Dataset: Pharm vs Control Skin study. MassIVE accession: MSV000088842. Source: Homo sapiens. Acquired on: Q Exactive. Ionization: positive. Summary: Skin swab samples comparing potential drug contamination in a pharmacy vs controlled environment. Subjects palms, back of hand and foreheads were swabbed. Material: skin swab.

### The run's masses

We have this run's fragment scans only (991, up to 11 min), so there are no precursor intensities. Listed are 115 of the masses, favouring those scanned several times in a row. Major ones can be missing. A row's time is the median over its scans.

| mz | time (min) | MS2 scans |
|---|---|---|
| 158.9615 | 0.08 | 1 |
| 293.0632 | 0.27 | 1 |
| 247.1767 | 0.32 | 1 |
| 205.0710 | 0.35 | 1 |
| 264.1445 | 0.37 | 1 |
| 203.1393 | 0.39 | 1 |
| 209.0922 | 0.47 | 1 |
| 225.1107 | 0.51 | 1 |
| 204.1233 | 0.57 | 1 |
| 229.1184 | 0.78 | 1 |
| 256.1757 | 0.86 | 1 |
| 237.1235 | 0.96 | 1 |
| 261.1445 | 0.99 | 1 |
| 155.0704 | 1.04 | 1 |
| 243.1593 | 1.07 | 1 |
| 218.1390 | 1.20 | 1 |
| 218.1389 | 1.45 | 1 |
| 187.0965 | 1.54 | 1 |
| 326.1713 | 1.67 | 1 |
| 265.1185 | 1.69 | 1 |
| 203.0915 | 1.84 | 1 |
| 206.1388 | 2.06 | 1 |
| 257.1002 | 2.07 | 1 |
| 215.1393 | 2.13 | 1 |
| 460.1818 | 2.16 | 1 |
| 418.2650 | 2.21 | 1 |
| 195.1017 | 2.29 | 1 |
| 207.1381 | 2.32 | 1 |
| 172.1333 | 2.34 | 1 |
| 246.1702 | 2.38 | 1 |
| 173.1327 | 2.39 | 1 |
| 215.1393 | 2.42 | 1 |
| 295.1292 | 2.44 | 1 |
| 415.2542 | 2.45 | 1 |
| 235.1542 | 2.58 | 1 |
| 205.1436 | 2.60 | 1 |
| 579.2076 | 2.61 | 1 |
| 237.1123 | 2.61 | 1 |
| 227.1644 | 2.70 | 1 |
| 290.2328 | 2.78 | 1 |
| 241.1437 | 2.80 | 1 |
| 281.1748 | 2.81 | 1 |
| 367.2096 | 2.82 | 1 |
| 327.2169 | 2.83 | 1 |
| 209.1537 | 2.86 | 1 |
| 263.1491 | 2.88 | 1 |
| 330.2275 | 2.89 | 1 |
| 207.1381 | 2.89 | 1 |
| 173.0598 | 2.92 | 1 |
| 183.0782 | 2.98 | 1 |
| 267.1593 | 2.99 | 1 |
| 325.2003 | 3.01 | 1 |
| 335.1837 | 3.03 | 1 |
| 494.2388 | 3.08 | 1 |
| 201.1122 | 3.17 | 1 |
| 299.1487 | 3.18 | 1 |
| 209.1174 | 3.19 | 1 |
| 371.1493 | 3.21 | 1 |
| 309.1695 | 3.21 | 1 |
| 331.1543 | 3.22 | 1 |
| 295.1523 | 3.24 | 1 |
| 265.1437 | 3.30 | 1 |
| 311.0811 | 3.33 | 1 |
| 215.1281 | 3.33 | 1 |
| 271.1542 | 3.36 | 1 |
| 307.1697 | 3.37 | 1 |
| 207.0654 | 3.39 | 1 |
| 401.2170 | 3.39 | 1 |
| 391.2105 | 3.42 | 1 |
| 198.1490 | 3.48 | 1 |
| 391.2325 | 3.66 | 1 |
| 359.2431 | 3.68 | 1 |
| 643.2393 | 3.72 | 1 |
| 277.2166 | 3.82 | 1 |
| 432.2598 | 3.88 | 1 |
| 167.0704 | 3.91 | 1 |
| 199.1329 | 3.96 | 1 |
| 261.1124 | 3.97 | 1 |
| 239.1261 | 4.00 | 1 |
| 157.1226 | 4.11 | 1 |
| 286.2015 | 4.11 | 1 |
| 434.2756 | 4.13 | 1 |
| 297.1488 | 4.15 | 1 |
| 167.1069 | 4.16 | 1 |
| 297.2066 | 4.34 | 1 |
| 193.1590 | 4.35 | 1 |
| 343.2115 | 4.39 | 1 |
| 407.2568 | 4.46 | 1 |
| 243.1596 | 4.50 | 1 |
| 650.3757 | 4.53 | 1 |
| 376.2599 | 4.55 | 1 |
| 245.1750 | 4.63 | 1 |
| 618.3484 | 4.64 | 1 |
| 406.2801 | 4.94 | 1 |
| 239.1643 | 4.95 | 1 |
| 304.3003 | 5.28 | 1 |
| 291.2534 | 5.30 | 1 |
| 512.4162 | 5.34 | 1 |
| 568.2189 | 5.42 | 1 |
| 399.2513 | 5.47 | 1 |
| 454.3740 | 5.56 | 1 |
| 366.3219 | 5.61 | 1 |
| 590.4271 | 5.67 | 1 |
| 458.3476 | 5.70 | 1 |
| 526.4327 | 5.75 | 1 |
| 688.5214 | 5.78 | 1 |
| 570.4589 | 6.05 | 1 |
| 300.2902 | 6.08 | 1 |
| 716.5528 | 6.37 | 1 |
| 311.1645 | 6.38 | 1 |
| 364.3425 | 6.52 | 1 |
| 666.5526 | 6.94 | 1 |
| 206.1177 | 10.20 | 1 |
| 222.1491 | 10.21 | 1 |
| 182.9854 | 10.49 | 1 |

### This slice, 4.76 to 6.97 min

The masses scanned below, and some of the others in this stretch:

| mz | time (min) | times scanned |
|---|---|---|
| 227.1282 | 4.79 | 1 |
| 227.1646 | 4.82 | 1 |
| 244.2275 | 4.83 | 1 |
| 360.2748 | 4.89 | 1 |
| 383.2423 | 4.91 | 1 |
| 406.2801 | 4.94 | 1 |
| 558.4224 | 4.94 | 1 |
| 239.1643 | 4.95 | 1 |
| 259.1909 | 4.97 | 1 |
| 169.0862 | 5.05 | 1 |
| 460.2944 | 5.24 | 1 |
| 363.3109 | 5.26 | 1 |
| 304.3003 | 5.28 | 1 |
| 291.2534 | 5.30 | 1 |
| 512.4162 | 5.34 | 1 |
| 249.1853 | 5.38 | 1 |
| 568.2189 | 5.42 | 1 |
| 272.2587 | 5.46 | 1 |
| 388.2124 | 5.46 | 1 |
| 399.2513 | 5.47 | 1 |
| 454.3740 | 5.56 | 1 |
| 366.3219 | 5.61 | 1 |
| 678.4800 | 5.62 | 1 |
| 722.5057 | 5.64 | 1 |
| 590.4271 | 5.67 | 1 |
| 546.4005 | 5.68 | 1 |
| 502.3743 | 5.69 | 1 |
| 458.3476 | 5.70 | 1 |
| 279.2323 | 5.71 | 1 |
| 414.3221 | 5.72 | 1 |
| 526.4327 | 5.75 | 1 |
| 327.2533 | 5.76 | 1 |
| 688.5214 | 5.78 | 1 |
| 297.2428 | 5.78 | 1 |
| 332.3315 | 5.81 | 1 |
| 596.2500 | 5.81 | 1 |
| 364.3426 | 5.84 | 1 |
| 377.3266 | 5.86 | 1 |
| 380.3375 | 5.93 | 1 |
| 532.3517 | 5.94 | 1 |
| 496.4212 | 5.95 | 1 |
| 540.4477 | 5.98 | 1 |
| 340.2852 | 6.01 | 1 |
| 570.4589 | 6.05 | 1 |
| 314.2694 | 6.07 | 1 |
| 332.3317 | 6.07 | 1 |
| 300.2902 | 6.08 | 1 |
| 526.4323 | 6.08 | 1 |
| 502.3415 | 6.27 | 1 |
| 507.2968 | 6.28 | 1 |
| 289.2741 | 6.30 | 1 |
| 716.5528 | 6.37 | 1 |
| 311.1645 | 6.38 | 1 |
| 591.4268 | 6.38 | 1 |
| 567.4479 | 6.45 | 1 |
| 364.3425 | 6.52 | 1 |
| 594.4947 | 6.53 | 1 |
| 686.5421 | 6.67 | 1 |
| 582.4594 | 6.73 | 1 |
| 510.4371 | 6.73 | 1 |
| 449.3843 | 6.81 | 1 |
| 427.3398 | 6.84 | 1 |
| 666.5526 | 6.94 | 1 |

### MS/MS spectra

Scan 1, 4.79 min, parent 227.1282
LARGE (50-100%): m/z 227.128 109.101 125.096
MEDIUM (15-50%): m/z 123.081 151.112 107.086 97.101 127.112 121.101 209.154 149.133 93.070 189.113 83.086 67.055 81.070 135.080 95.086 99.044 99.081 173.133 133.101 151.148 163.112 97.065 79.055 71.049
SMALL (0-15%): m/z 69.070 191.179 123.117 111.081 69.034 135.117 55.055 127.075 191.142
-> The ion is C12H19O4+. Estimated probability 1.00.
Peak formulas, by exact mass:
  227.128 = precursor
  189.113 = C9H17O4+ (loss of C3H2)
  163.112 = C11H15O+ (loss of CH2O2 + H2O)
  151.112 = C10H15O+ (loss of C2H4O3)
  149.133 = C11H17+ (loss of CH2O4)
  135.117 = C10H15+ (loss of C2H4O4)
  135.080 = C9H11O+ (loss of C3H8O3)
  133.101 = C10H13+ (loss of C2H6O4)
  127.112 = C8H15O+
  127.075 = C7H11O2+
  125.096 = C8H13O+
  123.117 = C9H15+
  123.081 = C8H11O+
  121.101 = C9H13+
  111.081 = C7H11O+
  109.101 = C8H13+
  107.086 = C8H11+
  99.081 = C6H11O+
  99.044 = C5H7O2+
  97.101 = C7H13+
  97.065 = C6H9O+
  95.086 = C7H11+
  93.070 = C7H9+
  83.086 = C6H11+
  81.070 = C6H9+
  79.055 = C6H7+
  71.049 = C4H7O+
  69.070 = C5H9+
  69.034 = C4H5O+
  67.055 = C5H7+
  55.055 = C4H7+

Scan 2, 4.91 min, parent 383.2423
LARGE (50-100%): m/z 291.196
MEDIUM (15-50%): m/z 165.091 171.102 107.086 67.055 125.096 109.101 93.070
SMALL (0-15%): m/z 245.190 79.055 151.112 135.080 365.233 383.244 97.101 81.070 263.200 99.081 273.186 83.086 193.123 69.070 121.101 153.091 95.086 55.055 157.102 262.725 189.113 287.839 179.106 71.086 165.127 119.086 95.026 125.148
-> Tentative composition C21H35O6+. This ion alone may not settle the call. Estimated probability 0.61.
Peak formulas, by exact mass:
  383.244 = precursor
  365.233 = C21H33O5+ (loss of H2O)
  291.196 = C18H27O3+ (loss of C3H8O3)
  273.186 = C18H25O2+
  263.200 = C17H27O2+
  245.190 = C17H25O+
  193.123 = C12H17O2+
  189.113 = C9H17O4+
  179.106 = C11H15O2+
  171.102 = C9H15O3+
  165.127 = C11H17O+
  165.091 = C10H13O2+
  157.102 = C12H13+
  153.091 = C9H13O2+
  151.112 = C10H15O+
  135.080 = C9H11O+
  125.096 = C8H13O+
  121.101 = C9H13+
  119.086 = C9H11+
  109.101 = C8H13+
  107.086 = C8H11+
  99.081 = C6H11O+
  97.101 = C7H13+
  95.086 = C7H11+
  93.070 = C7H9+
  83.086 = C6H11+
  81.070 = C6H9+
  79.055 = C6H7+
  71.086 = C5H11+
  69.070 = C5H9+
  67.055 = C5H7+
  55.055 = C4H7+

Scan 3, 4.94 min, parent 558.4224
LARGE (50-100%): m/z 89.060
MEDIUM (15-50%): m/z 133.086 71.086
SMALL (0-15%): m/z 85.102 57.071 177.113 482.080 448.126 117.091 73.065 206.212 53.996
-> Tentatively CCCCCCCCCOCCOCCOCCOCCOCCOCCOCCOCCOCCO (C27H56O10, [M+NH4]+). Estimated probability 0.54. Likely class: Organooxygen compounds.
Possible structures for C27H56O10 [M+NH4]+ (probability):
  CCCCCCCCCOCCOCCOCCOCCOCCOCCOCCOCCOCCO, p=0.54
  something else, p=0.46
Peak formulas, by exact mass:
  177.113 = C8H17O4+
  133.086 = C6H13O3+
  117.091 = C6H13O2+
  89.060 = C4H9O2+
  85.102 = C6H13+
  73.065 = C4H9O+
  71.086 = C5H11+
  57.071 = C4H9+

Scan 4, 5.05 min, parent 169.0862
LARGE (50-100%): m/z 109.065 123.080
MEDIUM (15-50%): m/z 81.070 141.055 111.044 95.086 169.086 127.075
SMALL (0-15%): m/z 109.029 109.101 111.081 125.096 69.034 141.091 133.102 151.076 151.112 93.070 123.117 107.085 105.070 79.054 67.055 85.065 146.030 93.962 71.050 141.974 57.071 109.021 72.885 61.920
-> Likely formula C9H12O3 ([M+H]+, ion C9H13O3+). Estimated probability 0.77.
Possible structures for C9H12O3 [M+H]+ (probability):
  3-methyl-2-(3-oxobutyl)-2H-furan-5-one, CC(=O)CCC1OC(=O)C=C1C, p=0.24
  CC(=O)CCC1=C(C)COC1=O (in silico), p=0.08
  3,5-dimethyl-5-(2-oxopropyl)furan-2-one, CC(=O)CC1(C)C=C(C)C(=O)O1, p=0.05
  2-(3-oxobutyl)cyclopentane-1,3-dione, CC(=O)CCC1C(=O)CCC1=O, p=0.03
  something else, p=0.60
Peak formulas, by exact mass:
  169.086 = precursor
  151.076 = C9H11O2+ (loss of H2O)
  141.091 = C8H13O2+ (loss of CO)
  141.055 = C7H9O3+ (loss of C2H4)
  127.075 = C7H11O2+ (loss of C2H2O)
  125.096 = C8H13O+ (loss of CO2)
  123.080 = C8H11O+ (loss of CH2O2)
  111.081 = C7H11O+ (loss of C2H2O2)
  111.044 = C6H7O2+ (loss of C3H6O)
  109.065 = C7H9O+ (loss of C2H4O2)
  109.029 = C6H5O2+ (loss of C3H8O)
  107.085 = C8H11+ (loss of CH2O3)
  105.070 = C8H9+ (loss of CH2O2 + H2O)
  95.086 = C7H11+ (loss of C2H2O3)
  93.070 = C7H9+ (loss of C2H4O3)
  85.065 = C5H9O+ (loss of C4H4O2)
  81.070 = C6H9+ (loss of C3H4O3)
  79.054 = C6H7+ (loss of C3H6O3)
  71.050 = C4H7O+ (loss of C5H6O2)
  69.034 = C4H5O+
  67.055 = C5H7+
  57.071 = C4H9+

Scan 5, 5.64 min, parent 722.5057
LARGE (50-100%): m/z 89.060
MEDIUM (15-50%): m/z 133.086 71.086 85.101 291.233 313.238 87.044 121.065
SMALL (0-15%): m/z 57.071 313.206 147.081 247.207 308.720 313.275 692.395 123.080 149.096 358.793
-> [M+NH4]+ of C37H68O12; a weak lead is CCCCCCCCCc1ccc(OCCOCCOCCOCCOCCOCCOCCOCCOCCOCCOCCO)cc1 or something close to it. Estimated probability 0.52. Likely class: Phenol ethers.
Possible structures for C37H68O12 [M+NH4]+ (probability):
  CCCCCCCCCc1ccc(OCCOCCOCCOCCOCCOCCOCCOCCOCCOCCOCCO)cc1, p=0.37
  CCCCCCC(C)(C)c1ccc(OCCOCCOCCOCCOCCOCCOCCOCCOCCOCCOCCO)cc1, p=0.11
  CCC(C)CCC(CC)c1ccc(OCCOCCOCCOCCOCCOCCOCCOCCOCCOCCOCCO)cc1, p=0.06
  something else, p=0.46
Peak formulas, by exact mass:
  313.238 = C18H33O4+
  291.233 = C19H31O2+
  247.207 = C17H27O+
  149.096 = C10H13O+
  147.081 = C10H11O+
  133.086 = C6H13O3+
  123.080 = C8H11O+
  121.065 = C8H9O+
  89.060 = C4H9O2+
  87.044 = C4H7O2+
  85.101 = C6H13+
  71.086 = C5H11+
  57.071 = C4H9+

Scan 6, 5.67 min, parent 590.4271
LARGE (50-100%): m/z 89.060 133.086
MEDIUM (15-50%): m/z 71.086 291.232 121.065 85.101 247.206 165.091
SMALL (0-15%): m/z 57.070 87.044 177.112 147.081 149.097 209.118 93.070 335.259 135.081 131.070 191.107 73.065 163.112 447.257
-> [M+NH4]+ of C31H56O9; a weak lead is CCCCCCCCCc1ccc(OCCOCCOCCOCCOCCOCCOCCOCCO)cc1 or something close to it. Estimated probability 0.52. Likely class: Phenol ethers.
Possible structures for C31H56O9 [M+NH4]+ (probability):
  CCCCCCCCCc1ccc(OCCOCCOCCOCCOCCOCCOCCOCCO)cc1, p=0.30
  CCCCCCC(C)(C)c1ccc(OCCOCCOCCOCCOCCOCCOCCOCCO)cc1, p=0.20
  something else, p=0.50
Peak formulas, by exact mass:
  291.232 = C19H31O2+
  247.206 = C17H27O+
  209.118 = C12H17O3+
  165.091 = C10H13O2+
  149.097 = C10H13O+
  147.081 = C10H11O+
  121.065 = C8H9O+
  87.044 = C4H7O2+
  85.101 = C6H13+
  71.086 = C5H11+
  57.070 = C4H9+

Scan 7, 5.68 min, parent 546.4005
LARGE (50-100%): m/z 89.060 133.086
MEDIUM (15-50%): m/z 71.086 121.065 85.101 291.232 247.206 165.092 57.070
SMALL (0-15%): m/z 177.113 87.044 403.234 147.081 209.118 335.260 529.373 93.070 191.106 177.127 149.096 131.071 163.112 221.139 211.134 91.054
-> [M+NH4]+ of C29H52O8; a weak lead is CCCCCCCCCc1ccc(OCCOCCOCCOCCOCCOCCOCCO)cc1 or something close to it. Estimated probability 0.52. Likely class: Benzene and substituted derivatives.
Possible structures for C29H52O8 [M+NH4]+ (probability):
  CCCCCCCCCc1ccc(OCCOCCOCCOCCOCCOCCOCCO)cc1, p=0.22
  CCCCCCC(C)(C)c1ccc(OCCOCCOCCOCCOCCOCCOCCO)cc1, p=0.18
  something else, p=0.60
Peak formulas, by exact mass:
  529.373 = C29H53O8+ (loss of NH3)
  403.234 = C20H35O8+
  291.232 = C19H31O2+
  247.206 = C17H27O+
  209.118 = C12H17O3+
  165.092 = C10H13O2+
  147.081 = C10H11O+
  121.065 = C8H9O+
  87.044 = C4H7O2+
  85.101 = C6H13+
  71.086 = C5H11+
  57.070 = C4H9+

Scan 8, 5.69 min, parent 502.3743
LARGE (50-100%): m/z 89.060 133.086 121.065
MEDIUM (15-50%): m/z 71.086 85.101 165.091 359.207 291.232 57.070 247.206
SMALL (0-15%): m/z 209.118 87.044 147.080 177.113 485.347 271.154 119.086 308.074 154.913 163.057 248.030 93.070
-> Likely formula C27H48O7 ([M+NH4]+, ion C27H52NO7+). Estimated probability 0.97. Likely class: Benzene and substituted derivatives.
Possible structures for C27H48O7 [M+NH4]+ (probability):
  CCCCCCC(C)(C)c1ccc(OCCOCCOCCOCCOCCOCCO)cc1, p=0.21
  CCCCCCCCCc1ccc(OCCOCCOCCOCCOCCOCCO)cc1, p=0.14
  something else, p=0.65
Peak formulas, by exact mass:
  485.347 = C27H49O7+ (loss of NH3)
  359.207 = C18H31O7+
  271.154 = C14H23O5+
  247.206 = C17H27O+
  209.118 = C12H17O3+
  165.091 = C10H13O2+
  147.080 = C10H11O+
  121.065 = C8H9O+
  119.086 = C9H11+
  87.044 = C4H7O2+
  85.101 = C6H13+
  71.086 = C5H11+
  57.070 = C4H9+

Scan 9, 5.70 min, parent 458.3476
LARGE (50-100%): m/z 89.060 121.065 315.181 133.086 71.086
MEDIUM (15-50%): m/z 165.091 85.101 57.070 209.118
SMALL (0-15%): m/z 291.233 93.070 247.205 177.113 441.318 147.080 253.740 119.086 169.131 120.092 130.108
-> Likely formula C25H44O6 ([M+NH4]+, ion C25H48NO6+). Estimated probability 0.97. Likely class: Benzene and substituted derivatives.
Possible structures for C25H44O6 [M+NH4]+ (probability):
  CCCCCCC(C)(C)c1ccc(OCCOCCOCCOCCOCCO)cc1, p=0.28
  CCCCCCCCCc1ccc(OCCOCCOCCOCCOCCO)cc1, p=0.14
  something else, p=0.58
Peak formulas, by exact mass:
  315.181 = C16H27O6+
  247.205 = C17H27O+
  209.118 = C12H17O3+
  165.091 = C10H13O2+
  147.080 = C10H11O+
  121.065 = C8H9O+
  119.086 = C9H11+
  93.070 = C7H9+
  85.101 = C6H13+
  71.086 = C5H11+
  57.070 = C4H9+

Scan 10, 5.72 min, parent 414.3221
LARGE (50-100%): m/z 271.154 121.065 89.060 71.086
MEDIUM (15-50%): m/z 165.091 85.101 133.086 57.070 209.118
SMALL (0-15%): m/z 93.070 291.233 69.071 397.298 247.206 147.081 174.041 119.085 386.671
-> Likely formula C23H40O5 ([M+NH4]+, ion C23H44NO5+). Estimated probability 0.97.
Peak formulas, by exact mass:
  271.154 = C14H23O5+
  209.118 = C12H17O3+
  174.041 = C6H8NO5+
  165.091 = C10H13O2+
  147.081 = C10H11O+
  121.065 = C8H9O+
  119.085 = C9H11+
  93.070 = C7H9+
  85.101 = C6H13+
  71.086 = C5H11+
  69.071 = C5H9+
  57.070 = C4H9+

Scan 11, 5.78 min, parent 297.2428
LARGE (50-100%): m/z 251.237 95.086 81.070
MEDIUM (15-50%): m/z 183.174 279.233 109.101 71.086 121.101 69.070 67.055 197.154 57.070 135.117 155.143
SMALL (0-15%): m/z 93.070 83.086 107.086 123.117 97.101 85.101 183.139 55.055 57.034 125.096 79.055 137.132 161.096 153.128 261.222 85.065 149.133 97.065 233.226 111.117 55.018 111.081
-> The ion is C18H33O3+. A better scan would help confirm this. Estimated probability 0.98.
Peak formulas, by exact mass:
  261.222 = C18H29O+ (loss of 2 H2O)
  251.237 = C17H31O+ (loss of CH2O2)
  197.154 = C12H21O2+
  183.174 = C12H23O+
  183.139 = C11H19O2+
  161.096 = C11H13O+
  155.143 = C10H19O+
  153.128 = C10H17O+
  149.133 = C11H17+
  137.132 = C10H17+
  135.117 = C10H15+
  125.096 = C8H13O+
  123.117 = C9H15+
  121.101 = C9H13+
  109.101 = C8H13+
  107.086 = C8H11+
  97.101 = C7H13+
  97.065 = C6H9O+
  95.086 = C7H11+
  93.070 = C7H9+
  85.101 = C6H13+
  85.065 = C5H9O+
  83.086 = C6H11+
  81.070 = C6H9+
  79.055 = C6H7+
  71.086 = C5H11+
  69.070 = C5H9+
  67.055 = C5H7+
  57.070 = C4H9+
  57.034 = C3H5O+
  55.055 = C4H7+

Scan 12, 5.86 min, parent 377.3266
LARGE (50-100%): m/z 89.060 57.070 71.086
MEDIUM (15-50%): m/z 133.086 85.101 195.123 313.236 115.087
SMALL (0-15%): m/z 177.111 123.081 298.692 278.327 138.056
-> [M+H]+ of C21H44O5; a weak lead is 2-[2-[2-(2-tridecoxyethoxy)ethoxy]ethoxy]ethanol, CCCCCCCCCCCCCOCCOCCOCCOCCO or something close to it. Estimated probability 0.57. Likely class: Organooxygen compounds.
Peak formulas, by exact mass:
  195.123 = C8H19O5+
  123.081 = C8H11O+
  85.101 = C6H13+
  71.086 = C5H11+
  57.070 = C4H9+

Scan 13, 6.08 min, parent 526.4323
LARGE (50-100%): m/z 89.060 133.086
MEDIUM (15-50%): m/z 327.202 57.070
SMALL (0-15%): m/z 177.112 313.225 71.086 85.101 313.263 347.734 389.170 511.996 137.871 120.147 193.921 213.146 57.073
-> [M+NH4]+ of C27H56O8; a weak lead is CCCCCCCCCCCCCOCCOCCOCCOCCOCCOCCOCCO or something close to it. Estimated probability 0.69. Likely class: Organooxygen compounds.
Peak formulas, by exact mass:
  327.202 = C14H31O8+
  85.101 = C6H13+
  71.086 = C5H11+
  57.070 = C4H9+

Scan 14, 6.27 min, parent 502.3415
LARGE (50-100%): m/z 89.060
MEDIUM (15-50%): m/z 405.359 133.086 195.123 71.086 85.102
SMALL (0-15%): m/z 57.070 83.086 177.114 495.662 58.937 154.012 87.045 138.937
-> [M+NH4]+ of C23H48O8S; a weak lead is CCCCCCCCCCCCCCCOCCOCCOCCOCCOS(=O)(=O)O or something close to it. Estimated probability 0.66.
Peak formulas, by exact mass:
  405.359 = C23H49O5+ (loss of H3NO3S)
  195.123 = C8H19O5+
  133.086 = C6H13O3+
  89.060 = C4H9O2+
  87.045 = C4H7O2+
  85.102 = C6H13+
  83.086 = C6H11+
  71.086 = C5H11+
  57.070 = C4H9+

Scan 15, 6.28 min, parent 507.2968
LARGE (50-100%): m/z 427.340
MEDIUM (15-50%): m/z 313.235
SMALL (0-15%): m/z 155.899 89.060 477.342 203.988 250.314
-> Elutes with scan 14, and the two masses fit one molecule, C23H48O8S, as [M+NH4]+ there and [M+Na]+ here. [M+Na]+ of C23H48O8S; a weak lead is CCCCCCCCCCCCCCCOCCOCCOCCOCCOS(=O)(=O)O or something close to it. Estimated probability 0.58. Likely class: Organic sulfuric acids and derivatives. This ion alone may not settle the call.
Peak formulas, by exact mass:
  427.340 = C23H48NaO5+ (loss of SO3)
  313.235 = C16H34NaO4+
  89.060 = C4H9O2+

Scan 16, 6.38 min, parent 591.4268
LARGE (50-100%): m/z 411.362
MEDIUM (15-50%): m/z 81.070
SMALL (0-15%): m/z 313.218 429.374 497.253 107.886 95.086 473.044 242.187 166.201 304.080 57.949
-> Likely formula C35H58O7 ([M+H]+, ion C35H59O7+). Estimated probability 0.80.
Possible structures for C35H58O7 [M+H]+ (probability):
  CCC(CCC(C)C1CCC2C3C(=O)C=C4CC(OC5OC(CO)C(O)C(O)C5O)CCC4(C)C3CCC12C)C(C)C, p=0.13
  something else, p=0.87
Peak formulas, by exact mass:
  429.374 = C29H49O2+
  411.362 = C29H47O+
  95.086 = C7H11+
  81.070 = C6H9+

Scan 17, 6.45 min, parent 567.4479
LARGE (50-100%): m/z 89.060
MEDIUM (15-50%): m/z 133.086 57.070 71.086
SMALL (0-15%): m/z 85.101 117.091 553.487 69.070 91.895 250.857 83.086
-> [M+H]+ of C30H62O9; a weak lead is CCCCCCCCCCCCCCOCCOCCOCCOCCOCCOCCOCCOCCO or something close to it. Estimated probability 0.50. Likely class: Organooxygen compounds.
Peak formulas, by exact mass:
  133.086 = C6H13O3+
  117.091 = C6H13O2+
  89.060 = C4H9O2+
  85.101 = C6H13+
  83.086 = C6H11+
  71.086 = C5H11+
  69.070 = C5H9+
  57.070 = C4H9+

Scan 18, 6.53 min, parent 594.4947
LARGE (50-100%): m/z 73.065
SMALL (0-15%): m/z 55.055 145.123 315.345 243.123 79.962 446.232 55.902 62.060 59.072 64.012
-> Tentative composition C32H68NO8+. Estimated probability 0.50.
Peak formulas, by exact mass:
  243.123 = C12H19O5+
  145.123 = C8H17O2+
  73.065 = C4H9O+
  55.055 = C4H7+

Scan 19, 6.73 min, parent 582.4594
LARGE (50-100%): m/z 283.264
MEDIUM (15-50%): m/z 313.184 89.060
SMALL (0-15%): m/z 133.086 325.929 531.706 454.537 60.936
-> [M+NH4]+ of C30H60O9; probably CCCCCCCCCCCCCCCC(=O)OCCOCCOCCOCCOCCOCCOCCO or a near isomer. Estimated probability 0.71. Likely class: Fatty Acyls.
Peak formulas, by exact mass:
  283.264 = C18H35O2+
  133.086 = C6H13O3+
  89.060 = C4H9O2+

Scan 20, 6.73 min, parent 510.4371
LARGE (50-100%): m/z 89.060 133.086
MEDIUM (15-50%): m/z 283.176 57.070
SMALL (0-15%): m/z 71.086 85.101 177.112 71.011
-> [M+NH4]+ of C27H56O7; a weak lead is CCCCCCCCCCCCCCCOCCOCCOCCOCCOCCOCCO or something close to it. Estimated probability 0.65. Likely class: Organooxygen compounds.
Peak formulas, by exact mass:
  283.176 = C12H27O7+
  85.101 = C6H13+
  71.086 = C5H11+
  57.070 = C4H9+

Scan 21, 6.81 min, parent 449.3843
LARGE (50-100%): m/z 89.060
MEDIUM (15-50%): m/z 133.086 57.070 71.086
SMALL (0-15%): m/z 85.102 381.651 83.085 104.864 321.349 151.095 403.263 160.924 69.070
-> [M+H]+ of C25H52O6; a weak lead is CCCCCCCCCCCCCCCOCCOCCOCCOCCOCCO or something close to it. Estimated probability 0.61. Likely class: Organooxygen compounds.
Peak formulas, by exact mass:
  85.102 = C6H13+
  83.085 = C6H11+
  71.086 = C5H11+
  69.070 = C5H9+
  57.070 = C4H9+

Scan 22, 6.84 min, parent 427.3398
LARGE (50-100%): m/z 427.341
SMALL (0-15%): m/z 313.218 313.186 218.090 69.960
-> The ion is C23H48NaO5+. This ion alone may not settle the call.

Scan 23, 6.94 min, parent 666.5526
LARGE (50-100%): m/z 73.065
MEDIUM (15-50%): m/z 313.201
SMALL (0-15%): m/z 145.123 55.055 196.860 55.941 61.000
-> Ranked ion formulas (unconfirmed): C36H76NO9+ 0.83. Under C36H76NO9+: assigned ions: 313.201 C17H29O5+, 145.123 C8H17O2+, 73.065 C4H9O+, 55.055 C4H7+.

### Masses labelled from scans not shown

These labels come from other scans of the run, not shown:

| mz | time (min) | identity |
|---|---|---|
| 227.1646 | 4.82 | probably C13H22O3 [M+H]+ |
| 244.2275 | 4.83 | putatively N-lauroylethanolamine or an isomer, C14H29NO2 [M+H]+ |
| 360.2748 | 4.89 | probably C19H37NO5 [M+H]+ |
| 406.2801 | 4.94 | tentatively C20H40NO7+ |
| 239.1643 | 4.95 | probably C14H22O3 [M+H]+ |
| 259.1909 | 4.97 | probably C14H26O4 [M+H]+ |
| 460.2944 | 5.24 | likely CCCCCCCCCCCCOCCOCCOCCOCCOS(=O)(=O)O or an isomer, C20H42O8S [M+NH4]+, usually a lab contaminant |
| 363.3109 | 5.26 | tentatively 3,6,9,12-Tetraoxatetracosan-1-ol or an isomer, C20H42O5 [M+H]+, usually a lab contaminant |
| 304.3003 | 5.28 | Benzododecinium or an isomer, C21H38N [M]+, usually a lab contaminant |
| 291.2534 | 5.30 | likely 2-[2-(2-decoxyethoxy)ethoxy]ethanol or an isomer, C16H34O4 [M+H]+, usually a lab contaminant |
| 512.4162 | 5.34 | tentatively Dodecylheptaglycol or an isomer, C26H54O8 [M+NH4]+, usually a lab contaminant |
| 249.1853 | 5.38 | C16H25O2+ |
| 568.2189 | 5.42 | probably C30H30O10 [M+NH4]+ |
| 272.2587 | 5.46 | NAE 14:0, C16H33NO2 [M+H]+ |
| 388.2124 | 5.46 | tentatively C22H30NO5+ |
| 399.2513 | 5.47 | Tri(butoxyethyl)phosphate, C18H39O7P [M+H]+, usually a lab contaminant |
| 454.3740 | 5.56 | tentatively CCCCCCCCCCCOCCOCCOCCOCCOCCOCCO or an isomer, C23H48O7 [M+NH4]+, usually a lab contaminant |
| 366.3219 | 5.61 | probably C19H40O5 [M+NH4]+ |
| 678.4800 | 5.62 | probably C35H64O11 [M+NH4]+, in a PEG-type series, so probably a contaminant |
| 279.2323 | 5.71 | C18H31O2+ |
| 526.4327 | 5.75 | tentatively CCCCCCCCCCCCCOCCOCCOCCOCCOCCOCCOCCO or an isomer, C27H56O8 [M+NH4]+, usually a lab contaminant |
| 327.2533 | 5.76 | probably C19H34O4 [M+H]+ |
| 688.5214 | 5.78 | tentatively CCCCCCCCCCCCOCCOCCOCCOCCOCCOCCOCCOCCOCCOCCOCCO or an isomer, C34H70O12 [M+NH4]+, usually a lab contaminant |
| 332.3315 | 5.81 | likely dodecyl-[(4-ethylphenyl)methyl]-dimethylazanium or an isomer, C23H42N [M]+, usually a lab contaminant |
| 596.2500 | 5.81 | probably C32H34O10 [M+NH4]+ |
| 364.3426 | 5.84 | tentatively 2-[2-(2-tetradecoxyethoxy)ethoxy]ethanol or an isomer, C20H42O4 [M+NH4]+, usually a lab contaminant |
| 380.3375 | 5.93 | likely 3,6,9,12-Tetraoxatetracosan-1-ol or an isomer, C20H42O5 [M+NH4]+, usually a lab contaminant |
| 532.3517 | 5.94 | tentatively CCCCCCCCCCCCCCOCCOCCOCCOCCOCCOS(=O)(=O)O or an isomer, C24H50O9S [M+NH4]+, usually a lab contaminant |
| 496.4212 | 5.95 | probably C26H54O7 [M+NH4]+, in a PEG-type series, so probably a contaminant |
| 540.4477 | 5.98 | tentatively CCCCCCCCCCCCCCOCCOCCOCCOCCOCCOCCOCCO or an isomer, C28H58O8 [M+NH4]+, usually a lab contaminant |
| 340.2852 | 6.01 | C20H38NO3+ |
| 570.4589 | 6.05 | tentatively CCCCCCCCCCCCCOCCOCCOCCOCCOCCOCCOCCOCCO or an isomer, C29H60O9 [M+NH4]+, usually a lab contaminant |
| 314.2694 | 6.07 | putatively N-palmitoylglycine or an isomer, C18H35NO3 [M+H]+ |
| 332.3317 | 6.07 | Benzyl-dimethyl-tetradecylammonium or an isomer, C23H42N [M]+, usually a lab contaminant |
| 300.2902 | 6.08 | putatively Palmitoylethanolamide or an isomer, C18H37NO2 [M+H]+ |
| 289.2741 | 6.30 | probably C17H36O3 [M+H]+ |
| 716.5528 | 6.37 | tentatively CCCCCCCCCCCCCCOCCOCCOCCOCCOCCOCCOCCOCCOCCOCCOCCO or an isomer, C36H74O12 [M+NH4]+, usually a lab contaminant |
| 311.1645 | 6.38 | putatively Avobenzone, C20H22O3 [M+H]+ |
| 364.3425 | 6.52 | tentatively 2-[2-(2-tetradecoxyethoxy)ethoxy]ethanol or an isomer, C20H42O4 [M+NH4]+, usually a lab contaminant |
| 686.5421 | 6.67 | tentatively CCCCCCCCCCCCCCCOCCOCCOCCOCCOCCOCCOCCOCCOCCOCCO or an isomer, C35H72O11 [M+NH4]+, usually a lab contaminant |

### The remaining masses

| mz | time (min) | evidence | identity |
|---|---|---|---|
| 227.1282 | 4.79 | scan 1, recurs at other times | C12H19O4+ (perhaps background, or a peak's tail) |
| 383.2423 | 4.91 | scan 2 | tentatively C21H35O6+ |
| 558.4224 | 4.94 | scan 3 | tentatively CCCCCCCCCOCCOCCOCCOCCOCCOCCOCCOCCOCCO, C27H56O10 [M+NH4]+, usually a lab contaminant |
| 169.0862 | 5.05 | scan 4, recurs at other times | probably C9H12O3 [M+H]+ (perhaps background, or a peak's tail) |
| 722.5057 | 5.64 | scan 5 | tentatively CCCCCCCCCc1ccc(OCCOCCOCCOCCOCCOCCOCCOCCOCCOCCOCCO)cc1 or an isomer, C37H68O12 [M+NH4]+, usually a lab contaminant |
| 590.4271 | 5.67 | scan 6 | tentatively CCCCCCCCCc1ccc(OCCOCCOCCOCCOCCOCCOCCOCCO)cc1 or an isomer, C31H56O9 [M+NH4]+, usually a lab contaminant |
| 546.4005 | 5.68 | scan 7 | tentatively CCCCCCCCCc1ccc(OCCOCCOCCOCCOCCOCCOCCO)cc1 or an isomer, C29H52O8 [M+NH4]+, usually a lab contaminant |
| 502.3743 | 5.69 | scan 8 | probably C27H48O7 [M+NH4]+, in a PEG-type series, so probably a contaminant |
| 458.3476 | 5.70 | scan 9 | probably C25H44O6 [M+NH4]+, in a PEG-type series, so probably a contaminant |
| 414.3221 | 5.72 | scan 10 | probably C23H40O5 [M+NH4]+, in a PEG-type series, so probably a contaminant |
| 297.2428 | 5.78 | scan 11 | probably C18H33O3+ |
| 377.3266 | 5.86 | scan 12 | tentatively 2-[2-[2-(2-tridecoxyethoxy)ethoxy]ethoxy]ethanol or an isomer, C21H44O5 [M+H]+, usually a lab contaminant |
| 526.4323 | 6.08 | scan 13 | tentatively CCCCCCCCCCCCCOCCOCCOCCOCCOCCOCCOCCO or an isomer, C27H56O8 [M+NH4]+, usually a lab contaminant |
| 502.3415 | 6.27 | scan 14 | tentatively CCCCCCCCCCCCCCCOCCOCCOCCOCCOS(=O)(=O)O or an isomer, C23H48O8S [M+NH4]+, usually a lab contaminant |
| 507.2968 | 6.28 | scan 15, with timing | probably [M+Na]+ of the molecule that gives 502.3415 (tentatively CCCCCCCCCCCCCCCOCCOCCOCCOCCOS(=O)(=O)O or an isomer), usually a lab contaminant |
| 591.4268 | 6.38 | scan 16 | probably C35H58O7 [M+H]+ |
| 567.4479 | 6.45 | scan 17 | tentatively CCCCCCCCCCCCCCOCCOCCOCCOCCOCCOCCOCCOCCO or an isomer, C30H62O9 [M+H]+, usually a lab contaminant |
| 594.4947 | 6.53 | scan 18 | tentatively C32H68NO8+ |
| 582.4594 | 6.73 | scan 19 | likely CCCCCCCCCCCCCCCC(=O)OCCOCCOCCOCCOCCOCCOCCO or an isomer, C30H60O9 [M+NH4]+, usually a lab contaminant |
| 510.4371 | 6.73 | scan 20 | tentatively CCCCCCCCCCCCCCCOCCOCCOCCOCCOCCOCCO or an isomer, C27H56O7 [M+NH4]+, usually a lab contaminant |
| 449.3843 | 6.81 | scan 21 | tentatively CCCCCCCCCCCCCCCOCCOCCOCCOCCOCCO or an isomer, C25H52O6 [M+H]+, usually a lab contaminant |
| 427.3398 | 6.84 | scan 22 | probably C23H48NaO5+ |
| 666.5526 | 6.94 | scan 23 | no label |

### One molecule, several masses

- At 6.27 min, 2 masses probably come from one molecule, tentatively CCCCCCCCCCCCCCCOCCOCCOCCOCCOS(=O)(=O)O or an isomer (C23H48O8S), usually a lab contaminant: 502.3415 [M+NH4]+ and 507.2968 [M+Na]+.